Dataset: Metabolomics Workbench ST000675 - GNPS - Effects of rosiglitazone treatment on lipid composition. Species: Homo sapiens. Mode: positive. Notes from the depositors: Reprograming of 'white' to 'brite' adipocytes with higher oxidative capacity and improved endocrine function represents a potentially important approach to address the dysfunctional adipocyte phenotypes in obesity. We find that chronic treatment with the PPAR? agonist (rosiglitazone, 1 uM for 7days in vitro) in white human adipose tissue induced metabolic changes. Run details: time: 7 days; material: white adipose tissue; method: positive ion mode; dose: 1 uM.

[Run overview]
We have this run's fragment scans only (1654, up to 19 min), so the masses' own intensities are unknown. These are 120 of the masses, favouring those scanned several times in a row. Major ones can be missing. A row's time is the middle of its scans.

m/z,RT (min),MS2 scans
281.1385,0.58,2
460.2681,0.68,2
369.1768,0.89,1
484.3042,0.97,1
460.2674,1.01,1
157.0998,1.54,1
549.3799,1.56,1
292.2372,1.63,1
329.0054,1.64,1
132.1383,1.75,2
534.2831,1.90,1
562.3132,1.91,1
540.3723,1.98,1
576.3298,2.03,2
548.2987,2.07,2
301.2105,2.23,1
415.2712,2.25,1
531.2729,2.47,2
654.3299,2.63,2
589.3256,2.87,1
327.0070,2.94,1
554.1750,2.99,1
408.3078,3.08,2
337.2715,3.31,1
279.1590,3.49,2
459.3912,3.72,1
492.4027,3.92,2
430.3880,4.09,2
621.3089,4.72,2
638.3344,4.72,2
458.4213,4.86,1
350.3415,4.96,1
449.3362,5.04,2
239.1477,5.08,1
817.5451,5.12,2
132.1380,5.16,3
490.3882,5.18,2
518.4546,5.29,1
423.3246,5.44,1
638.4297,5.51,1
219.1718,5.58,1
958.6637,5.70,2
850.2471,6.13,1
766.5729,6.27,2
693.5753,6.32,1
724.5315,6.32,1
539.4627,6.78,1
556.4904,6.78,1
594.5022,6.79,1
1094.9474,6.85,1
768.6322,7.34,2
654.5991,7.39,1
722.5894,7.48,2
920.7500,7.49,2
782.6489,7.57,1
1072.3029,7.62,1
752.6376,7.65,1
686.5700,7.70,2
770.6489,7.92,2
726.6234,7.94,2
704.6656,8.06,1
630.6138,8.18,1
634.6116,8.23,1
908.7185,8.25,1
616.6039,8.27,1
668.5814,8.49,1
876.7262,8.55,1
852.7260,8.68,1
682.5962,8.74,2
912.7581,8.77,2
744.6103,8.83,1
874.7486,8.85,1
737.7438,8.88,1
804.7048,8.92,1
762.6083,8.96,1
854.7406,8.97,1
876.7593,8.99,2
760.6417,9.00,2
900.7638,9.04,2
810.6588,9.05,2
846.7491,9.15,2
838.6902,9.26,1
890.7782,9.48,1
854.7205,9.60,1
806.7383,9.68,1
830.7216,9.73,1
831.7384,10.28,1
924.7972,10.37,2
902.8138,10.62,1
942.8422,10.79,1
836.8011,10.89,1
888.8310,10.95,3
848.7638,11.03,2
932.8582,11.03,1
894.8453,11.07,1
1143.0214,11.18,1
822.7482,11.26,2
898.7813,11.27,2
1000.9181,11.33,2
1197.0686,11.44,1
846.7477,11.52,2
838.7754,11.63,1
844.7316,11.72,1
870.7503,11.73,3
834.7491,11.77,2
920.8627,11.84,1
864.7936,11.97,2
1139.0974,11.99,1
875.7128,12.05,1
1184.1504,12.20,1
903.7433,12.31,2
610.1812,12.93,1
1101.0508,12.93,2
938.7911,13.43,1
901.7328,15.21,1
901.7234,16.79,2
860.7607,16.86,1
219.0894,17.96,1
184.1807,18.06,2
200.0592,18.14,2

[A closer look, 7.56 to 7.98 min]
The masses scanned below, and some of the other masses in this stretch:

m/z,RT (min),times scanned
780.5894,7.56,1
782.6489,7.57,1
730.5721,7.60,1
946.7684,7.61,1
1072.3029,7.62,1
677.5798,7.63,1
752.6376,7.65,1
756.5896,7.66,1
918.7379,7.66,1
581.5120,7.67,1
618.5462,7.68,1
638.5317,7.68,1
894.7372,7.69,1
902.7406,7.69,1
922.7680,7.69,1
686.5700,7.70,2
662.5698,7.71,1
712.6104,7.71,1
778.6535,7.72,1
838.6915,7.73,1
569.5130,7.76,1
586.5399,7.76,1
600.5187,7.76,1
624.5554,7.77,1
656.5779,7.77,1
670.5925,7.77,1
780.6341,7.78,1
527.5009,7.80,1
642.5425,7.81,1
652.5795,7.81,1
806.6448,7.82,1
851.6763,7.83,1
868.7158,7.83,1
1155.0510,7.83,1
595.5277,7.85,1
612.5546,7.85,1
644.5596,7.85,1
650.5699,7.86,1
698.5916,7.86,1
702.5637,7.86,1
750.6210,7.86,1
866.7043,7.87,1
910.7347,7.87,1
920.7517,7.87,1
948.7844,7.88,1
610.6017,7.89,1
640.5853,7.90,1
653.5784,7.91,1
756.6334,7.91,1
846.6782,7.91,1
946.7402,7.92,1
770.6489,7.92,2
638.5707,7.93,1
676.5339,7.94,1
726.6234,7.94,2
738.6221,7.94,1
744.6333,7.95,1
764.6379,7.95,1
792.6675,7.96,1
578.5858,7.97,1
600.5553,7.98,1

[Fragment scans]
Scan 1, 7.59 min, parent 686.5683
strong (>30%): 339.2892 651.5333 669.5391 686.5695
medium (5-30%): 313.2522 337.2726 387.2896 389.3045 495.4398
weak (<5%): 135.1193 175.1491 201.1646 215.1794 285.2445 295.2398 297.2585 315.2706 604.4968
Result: Composition C43H76NO5+; not identified further. Estimated probability 1.00. Likely class: Glycerolipids.
Peak assignments: 313.2522 C22H33O+; 337.2726 C21H37O3+; 339.2892 C21H39O3+; 387.2896 C25H39O3+; 389.3045 C25H41O3+; 495.4398 C31H59O4+; 651.5333 C43H71O4+; 686.5695 C43H76NO5+ precursor

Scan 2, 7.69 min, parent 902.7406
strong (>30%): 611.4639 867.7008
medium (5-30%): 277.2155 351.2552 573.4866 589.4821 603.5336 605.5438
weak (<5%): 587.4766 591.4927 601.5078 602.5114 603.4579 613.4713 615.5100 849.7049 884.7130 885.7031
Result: Composition C55H100NO8+; not identified further.

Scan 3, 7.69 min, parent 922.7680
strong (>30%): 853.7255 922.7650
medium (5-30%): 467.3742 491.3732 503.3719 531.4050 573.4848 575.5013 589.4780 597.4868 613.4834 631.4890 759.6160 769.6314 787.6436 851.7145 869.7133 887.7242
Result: Ion formula probably C55H104NO9+.

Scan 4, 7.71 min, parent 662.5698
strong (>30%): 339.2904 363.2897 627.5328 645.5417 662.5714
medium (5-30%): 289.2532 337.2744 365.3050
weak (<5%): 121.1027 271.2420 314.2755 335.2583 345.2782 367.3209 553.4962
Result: diacylglycerol; DG 38:4; C41H72O5; [M+NH4]+.
Peak assignments: 271.2420 C20H31+; 289.2532 C20H33O+; 335.2583 C21H35O3+; 337.2744 C21H37O3+; 339.2904 C21H39O3+; 363.2897 C23H39O3+; 365.3050 C23H41O3+; 367.3209 C23H43O3+; 627.5328 C41H71O4+; 645.5417 C41H73O5+; 662.5714 C41H76NO5+ precursor

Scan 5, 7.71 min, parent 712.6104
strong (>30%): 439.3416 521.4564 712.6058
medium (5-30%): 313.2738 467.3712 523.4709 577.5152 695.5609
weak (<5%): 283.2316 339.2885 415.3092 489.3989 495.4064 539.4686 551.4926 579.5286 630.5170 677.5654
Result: Ion formula probably C42H82NO7+. A better scan would help confirm this. Estimated probability 0.61.
Peak assignments: 313.2738 C19H37O3+; 339.2885 C21H39O3+; 415.3092 C23H43O6+; 439.3416 C26H47O5+; 467.3712 C28H51O5+; 495.4064 C30H55O5+; 521.4564 C33H61O4+; 523.4709 C33H63O4+; 539.4686 C33H63O5+; 712.6058 C42H82NO7+ precursor

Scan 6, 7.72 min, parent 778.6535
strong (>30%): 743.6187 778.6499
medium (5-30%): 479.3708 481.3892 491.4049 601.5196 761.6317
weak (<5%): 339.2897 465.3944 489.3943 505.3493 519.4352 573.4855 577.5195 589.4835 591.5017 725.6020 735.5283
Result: Mass differences fit NH3 to 761.6317, H2O + NH3 to 743.6187. No confident formula. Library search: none.

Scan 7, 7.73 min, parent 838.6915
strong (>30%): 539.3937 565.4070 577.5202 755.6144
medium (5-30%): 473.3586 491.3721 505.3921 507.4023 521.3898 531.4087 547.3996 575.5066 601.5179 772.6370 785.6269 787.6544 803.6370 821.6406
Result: Ion formula probably C53H92NO6+.

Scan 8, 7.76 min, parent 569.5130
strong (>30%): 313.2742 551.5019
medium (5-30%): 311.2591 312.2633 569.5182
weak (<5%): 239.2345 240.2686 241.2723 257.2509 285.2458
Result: Ion formula probably C35H69O5+.
Peak assignments: 311.2591 C19H35O3+; 313.2742 C19H37O3+; 551.5019 C35H67O4+; 569.5182 C35H69O5+ precursor

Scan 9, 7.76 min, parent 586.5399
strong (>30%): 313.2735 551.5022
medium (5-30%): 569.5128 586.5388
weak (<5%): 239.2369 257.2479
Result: Level 3: DG 16:0_16:0 | C35H68O5 | [M+NH4]+.
Peak assignments: 313.2735 C19H37O3+; 551.5022 C35H67O4+; 569.5128 C35H69O5+; 586.5388 C35H72NO5+ precursor

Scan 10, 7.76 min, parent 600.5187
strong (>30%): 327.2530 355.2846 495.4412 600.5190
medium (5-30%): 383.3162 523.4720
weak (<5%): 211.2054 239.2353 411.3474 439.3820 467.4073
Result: [M+NH4]+ of TG 32:0, C35H66O6 (rule-based lipid annotation). Sum composition; the individual chains are not resolved.
Peak assignments: 211.2054 C14H27O+; 327.2530 C19H35O4+; 355.2846 C21H39O4+; 383.3162 C23H43O4+; 495.4412 C31H59O4+; 523.4720 C33H63O4+; 600.5190 C35H70NO6+ precursor

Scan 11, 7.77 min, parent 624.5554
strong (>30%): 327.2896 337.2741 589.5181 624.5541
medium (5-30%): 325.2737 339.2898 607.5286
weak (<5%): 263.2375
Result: Level 3: DG 17:0_18:2 | C38H70O5 | [M+NH4]+. Chain lengths come from the fragments; sn-positions and double-bond positions are open.
Peak assignments: 325.2737 C20H37O3+; 327.2896 C20H39O3+; 337.2741 C21H37O3+; 339.2898 C21H39O3+; 589.5181 C38H69O4+; 607.5286 C38H71O5+; 624.5541 C38H74NO5+ precursor

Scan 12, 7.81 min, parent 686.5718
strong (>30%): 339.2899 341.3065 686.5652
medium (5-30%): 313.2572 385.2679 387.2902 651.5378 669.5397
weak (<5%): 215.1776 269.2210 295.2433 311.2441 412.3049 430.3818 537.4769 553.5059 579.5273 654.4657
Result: Level 4: C43H76NO5+.
Peak assignments: 295.2433 C22H31+; 339.2899 C21H39O3+; 341.3065 C21H41O3+; 387.2902 C25H39O3+; 412.3049 C23H42NO5+; 651.5378 C43H71O4+

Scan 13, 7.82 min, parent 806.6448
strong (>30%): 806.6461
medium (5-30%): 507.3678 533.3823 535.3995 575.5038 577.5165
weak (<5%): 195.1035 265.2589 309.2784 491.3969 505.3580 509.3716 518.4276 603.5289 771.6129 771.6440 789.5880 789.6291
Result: Ion formula probably C48H88NO8+.
Peak assignments: 195.1035 C11H15O3+; 309.2784 C20H37O2+; 491.3969 C27H55O7+; 505.3580 C30H49O6+; 507.3678 C30H51O6+; 533.3823 C32H53O6+; 535.3995 C32H55O6+; 575.5038 C37H67O4+; 577.5165 C37H69O4+; 771.6129 C48H83O7+; 789.6291 C48H85O8+; 806.6461 C48H88NO8+ precursor

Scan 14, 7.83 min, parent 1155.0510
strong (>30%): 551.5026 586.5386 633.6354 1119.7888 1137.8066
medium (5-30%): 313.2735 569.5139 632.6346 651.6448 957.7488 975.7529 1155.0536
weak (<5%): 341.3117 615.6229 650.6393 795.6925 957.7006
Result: Appears at about the same time as scan 9, and the two masses fit one molecule, C35H68O5, as [M+NH4]+ there and [2M+NH4]+ here. The ion is then C70H140NO10+.

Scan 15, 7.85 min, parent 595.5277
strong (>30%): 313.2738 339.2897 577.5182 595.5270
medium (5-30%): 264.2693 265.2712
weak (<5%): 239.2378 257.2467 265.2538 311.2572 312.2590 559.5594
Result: Ion formula probably C37H71O5+.
Peak assignments: 313.2738 C19H37O3+; 339.2897 C21H39O3+; 577.5182 C37H69O4+; 595.5270 C37H71O5+ precursor

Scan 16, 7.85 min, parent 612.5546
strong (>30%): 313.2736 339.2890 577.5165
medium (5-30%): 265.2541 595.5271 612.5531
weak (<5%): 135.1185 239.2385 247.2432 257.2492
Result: [M+NH4]+ of DG 16:0_18:1, C37H70O5 (rule-based lipid annotation). Double-bond positions are not determined.
Peak assignments: 239.2385 C16H31O+; 265.2541 C18H33O+; 313.2736 C19H37O3+; 339.2890 C21H39O3+; 577.5165 C37H69O4+; 595.5271 C37H71O5+; 612.5531 C37H74NO5+ precursor

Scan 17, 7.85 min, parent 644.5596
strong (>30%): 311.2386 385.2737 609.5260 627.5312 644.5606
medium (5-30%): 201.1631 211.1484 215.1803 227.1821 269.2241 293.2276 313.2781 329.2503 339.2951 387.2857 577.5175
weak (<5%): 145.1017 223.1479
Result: Ion formula probably C41H74NO4+.
Peak assignments: 145.1017 C11H13+; 201.1631 C15H21+; 211.1484 C16H19+; 215.1803 C16H23+; 223.1479 C17H19+; 293.2276 C22H29+; 311.2386 C22H31O+; 329.2503 C22H33O2+; 577.5175 C37H69O4+; 609.5260 C41H69O3+; 627.5312 C41H71O4+; 644.5606 C41H74NO4+ precursor

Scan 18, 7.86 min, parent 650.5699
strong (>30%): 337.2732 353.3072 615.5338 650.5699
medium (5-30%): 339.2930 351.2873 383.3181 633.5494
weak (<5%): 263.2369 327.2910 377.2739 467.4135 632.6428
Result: DG 18:2_19:1, C40H72O5, [M+NH4]+; diacylglycerol by its class-specific fragments. Double-bond positions are not determined.
Peak assignments: 337.2732 C21H37O3+; 353.3072 C22H41O3+; 383.3181 C23H43O4+; 615.5338 C40H71O4+; 633.5494 C40H73O5+; 650.5699 C40H76NO5+ precursor

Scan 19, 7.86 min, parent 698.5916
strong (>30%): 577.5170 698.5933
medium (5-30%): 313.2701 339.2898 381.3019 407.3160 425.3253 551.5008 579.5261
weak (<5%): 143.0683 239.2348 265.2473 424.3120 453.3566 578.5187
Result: Ion formula probably C41H80NO7+.
Peak assignments: 339.2898 C21H39O3+; 381.3019 C23H41O4+; 425.3253 C25H45O5+; 551.5008 C35H67O4+; 577.5170 C37H69O4+; 698.5933 C41H80NO7+ precursor

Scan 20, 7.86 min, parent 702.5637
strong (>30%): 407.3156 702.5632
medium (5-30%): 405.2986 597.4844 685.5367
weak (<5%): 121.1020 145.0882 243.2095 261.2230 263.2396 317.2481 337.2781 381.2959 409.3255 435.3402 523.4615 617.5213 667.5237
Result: Likely formula C43H72O6 ([M+NH4]+, ion C43H76NO6+). Estimated probability 0.98. Likely class: Glycerolipids.
Peak assignments: 243.2095 C18H27+; 261.2230 C18H29O+; 263.2396 C18H31O+; 405.2986 C25H41O4+; 407.3156 C25H43O4+; 597.4844 C39H65O4+; 685.5367 C43H73O6+; 702.5632 C43H76NO6+ precursor

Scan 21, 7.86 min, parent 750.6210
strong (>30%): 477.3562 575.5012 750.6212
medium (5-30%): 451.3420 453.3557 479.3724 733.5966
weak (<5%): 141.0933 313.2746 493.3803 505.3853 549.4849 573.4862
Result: Ion formula probably C45H84NO7+.
Peak assignments: 451.3420 C27H47O5+; 453.3557 C27H49O5+; 477.3562 C29H49O5+; 479.3724 C29H51O5+; 549.4849 C35H65O4+; 573.4862 C37H65O4+; 575.5012 C37H67O4+; 733.5966 C45H81O7+; 750.6212 C45H84NO7+ precursor

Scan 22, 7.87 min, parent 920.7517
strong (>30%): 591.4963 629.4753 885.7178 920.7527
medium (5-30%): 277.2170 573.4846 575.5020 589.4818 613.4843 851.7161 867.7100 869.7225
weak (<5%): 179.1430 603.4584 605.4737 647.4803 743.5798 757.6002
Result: Ion formula probably C55H102NO9+. Estimated probability 0.80. Likely class: Glycerolipids.
Peak assignments: 179.1430 C12H19O+; 277.2170 C18H29O2+; 573.4846 C37H65O4+; 575.5020 C37H67O4+; 589.4818 C37H65O5+; 591.4963 C37H67O5+; 867.7100 C55H95O7+; 885.7178 C55H97O8+; 920.7527 C55H102NO9+ precursor

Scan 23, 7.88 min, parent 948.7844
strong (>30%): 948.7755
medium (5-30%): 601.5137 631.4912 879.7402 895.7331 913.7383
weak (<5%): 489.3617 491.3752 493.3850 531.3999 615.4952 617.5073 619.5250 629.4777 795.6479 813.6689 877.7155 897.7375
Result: No confident formula. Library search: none.

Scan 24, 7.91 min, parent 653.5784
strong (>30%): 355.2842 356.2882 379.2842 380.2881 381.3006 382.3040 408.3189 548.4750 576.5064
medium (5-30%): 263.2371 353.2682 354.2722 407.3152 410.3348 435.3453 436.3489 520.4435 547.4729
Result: Ion formula probably C39H77N2O5+. Another ion of the same compound would help confirm this.

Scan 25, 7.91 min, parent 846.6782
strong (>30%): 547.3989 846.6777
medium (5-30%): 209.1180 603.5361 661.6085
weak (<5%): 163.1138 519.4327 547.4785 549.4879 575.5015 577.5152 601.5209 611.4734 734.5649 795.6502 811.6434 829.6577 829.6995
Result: Ion formula probably C51H92NO8+.
Peak assignments: 209.1180 C12H17O3+; 547.3989 C33H55O6+; 549.4879 C35H65O4+; 575.5015 C37H67O4+; 603.5361 C39H71O4+; 811.6434 C51H87O7+; 829.6577 C51H89O8+; 846.6777 C51H92NO8+ precursor

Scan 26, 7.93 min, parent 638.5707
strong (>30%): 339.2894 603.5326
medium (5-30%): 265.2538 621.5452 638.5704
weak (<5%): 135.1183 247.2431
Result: [M+NH4]+ of DG 18:1_18:1, C39H72O5 (rule-based lipid annotation). Chain lengths come from the fragments; sn-positions and double-bond positions are open.
Peak assignments: 265.2538 C18H33O+; 339.2894 C21H39O3+; 603.5326 C39H71O4+; 621.5452 C39H73O5+; 638.5704 C39H76NO5+ precursor

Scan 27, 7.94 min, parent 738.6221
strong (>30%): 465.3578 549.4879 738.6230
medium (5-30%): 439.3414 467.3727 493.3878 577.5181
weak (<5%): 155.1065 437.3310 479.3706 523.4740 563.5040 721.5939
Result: Ion formula probably C44H84NO7+.
Peak assignments: 439.3414 C26H47O5+; 465.3578 C28H49O5+; 467.3727 C28H51O5+; 493.3878 C30H53O5+; 549.4879 C35H65O4+; 577.5181 C37H69O4+; 738.6230 C44H84NO7+ precursor

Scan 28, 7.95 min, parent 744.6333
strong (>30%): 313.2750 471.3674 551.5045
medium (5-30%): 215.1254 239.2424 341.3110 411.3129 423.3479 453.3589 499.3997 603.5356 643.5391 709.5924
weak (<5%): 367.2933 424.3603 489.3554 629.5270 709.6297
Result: [M+NH4]+ of C43H82O8; a weak lead is CCCCCCCCCCCCCCCC(=O)OC(CO)COCC(COC(=O)CCCC)OC(=O)CCCCCCCCCCCCCCC or something close to it. Estimated probability 0.52. Likely class: Glycerolipids.
Peak assignments: 313.2750 C19H37O3+; 471.3674 C27H51O6+; 499.3997 C29H55O6+; 551.5045 C35H67O4+

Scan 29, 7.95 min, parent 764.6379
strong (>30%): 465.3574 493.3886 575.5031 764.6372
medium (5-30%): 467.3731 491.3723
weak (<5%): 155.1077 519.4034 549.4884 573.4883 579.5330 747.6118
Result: Formula C46H82O7 ([M+NH4]+), rings plus double bonds: 6. No structure assigned.
Peak assignments: 465.3574 C28H49O5+; 467.3731 C28H51O5+; 491.3723 C30H51O5+; 493.3886 C30H53O5+; 573.4883 C37H65O4+; 575.5031 C37H67O4+; 579.5330 C37H71O4+; 747.6118 C46H83O7+; 764.6372 C46H86NO7+ precursor

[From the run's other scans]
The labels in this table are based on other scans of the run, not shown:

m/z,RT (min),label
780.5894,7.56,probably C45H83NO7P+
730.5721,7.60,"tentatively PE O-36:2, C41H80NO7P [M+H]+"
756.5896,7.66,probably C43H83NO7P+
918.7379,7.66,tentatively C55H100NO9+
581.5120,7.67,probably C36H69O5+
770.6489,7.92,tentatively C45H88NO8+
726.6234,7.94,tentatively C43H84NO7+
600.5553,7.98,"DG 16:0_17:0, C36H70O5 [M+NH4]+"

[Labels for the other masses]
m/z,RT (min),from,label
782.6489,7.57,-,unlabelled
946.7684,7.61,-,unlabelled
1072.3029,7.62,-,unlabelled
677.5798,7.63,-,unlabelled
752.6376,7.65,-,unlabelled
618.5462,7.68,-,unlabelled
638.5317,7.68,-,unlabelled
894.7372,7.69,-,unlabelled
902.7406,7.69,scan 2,probably C55H100NO8+
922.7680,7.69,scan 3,tentatively C55H104NO9+
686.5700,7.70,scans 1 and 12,C43H76NO5+
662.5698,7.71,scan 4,"DG 38:4, C41H72O5 [M+NH4]+"
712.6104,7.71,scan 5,tentatively C42H82NO7+
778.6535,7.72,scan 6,unlabelled
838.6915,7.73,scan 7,tentatively C53H92NO6+
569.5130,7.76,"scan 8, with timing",probably [M+H]+ of the molecule that gives 586.5399 (DG 16:0_16:0)
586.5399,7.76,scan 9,"DG 16:0_16:0, C35H68O5 [M+NH4]+"
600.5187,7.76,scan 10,"TG 32:0, C35H66O6 [M+NH4]+"
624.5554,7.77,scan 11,"DG 17:0_18:2, C38H70O5 [M+NH4]+"
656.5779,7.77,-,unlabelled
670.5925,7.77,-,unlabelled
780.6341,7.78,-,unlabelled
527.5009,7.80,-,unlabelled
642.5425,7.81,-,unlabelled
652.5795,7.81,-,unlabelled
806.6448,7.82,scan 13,tentatively C48H88NO8+
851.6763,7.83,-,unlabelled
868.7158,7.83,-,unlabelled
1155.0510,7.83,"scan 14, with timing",probably [2M+NH4]+ of the molecule that gives 586.5399 (DG 16:0_16:0)
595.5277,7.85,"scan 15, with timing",probably [M+H]+ of the molecule that gives 612.5546 (DG 16:0_18:1)
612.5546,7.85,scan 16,"DG 16:0_18:1, C37H70O5 [M+NH4]+"
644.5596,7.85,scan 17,tentatively C41H74NO4+
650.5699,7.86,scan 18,"DG 18:2_19:1, C40H72O5 [M+NH4]+"
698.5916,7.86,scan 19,tentatively C41H80NO7+
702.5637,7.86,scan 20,probably C43H72O6 [M+NH4]+
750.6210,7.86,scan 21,tentatively C45H84NO7+
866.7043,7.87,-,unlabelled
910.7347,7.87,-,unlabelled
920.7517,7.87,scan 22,tentatively C55H102NO9+
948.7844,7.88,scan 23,unlabelled
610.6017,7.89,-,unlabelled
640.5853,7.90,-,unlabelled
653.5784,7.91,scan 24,tentatively C39H77N2O5+
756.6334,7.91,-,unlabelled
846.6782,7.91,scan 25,tentatively C51H92NO8+
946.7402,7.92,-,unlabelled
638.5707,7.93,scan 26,"DG 18:1_18:1, C39H72O5 [M+NH4]+"
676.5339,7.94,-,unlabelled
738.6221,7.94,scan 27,tentatively C44H84NO7+
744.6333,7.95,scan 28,"tentatively CCCCCCCCCCCCCCCC(=O)OC(CO)COCC(COC(=O)CCCC)OC(=O)CCCCCCCCCCCCCCC or an isomer, C43H82O8 [M+NH4]+"
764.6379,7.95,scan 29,probably C46H82O7 [M+NH4]+
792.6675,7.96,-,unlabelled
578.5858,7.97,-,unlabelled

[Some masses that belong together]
- At 7.76 min, 3 masses probably come from one molecule, DG 16:0_16:0 (C35H68O5): 586.5399 [M+NH4]+, 569.5130 [M+H]+ and 1155.0510 [2M+NH4]+.
- At 7.85 min, 2 masses probably come from one molecule, DG 16:0_18:1 (C37H70O5): 612.5546 [M+NH4]+ and 595.5277 [M+H]+.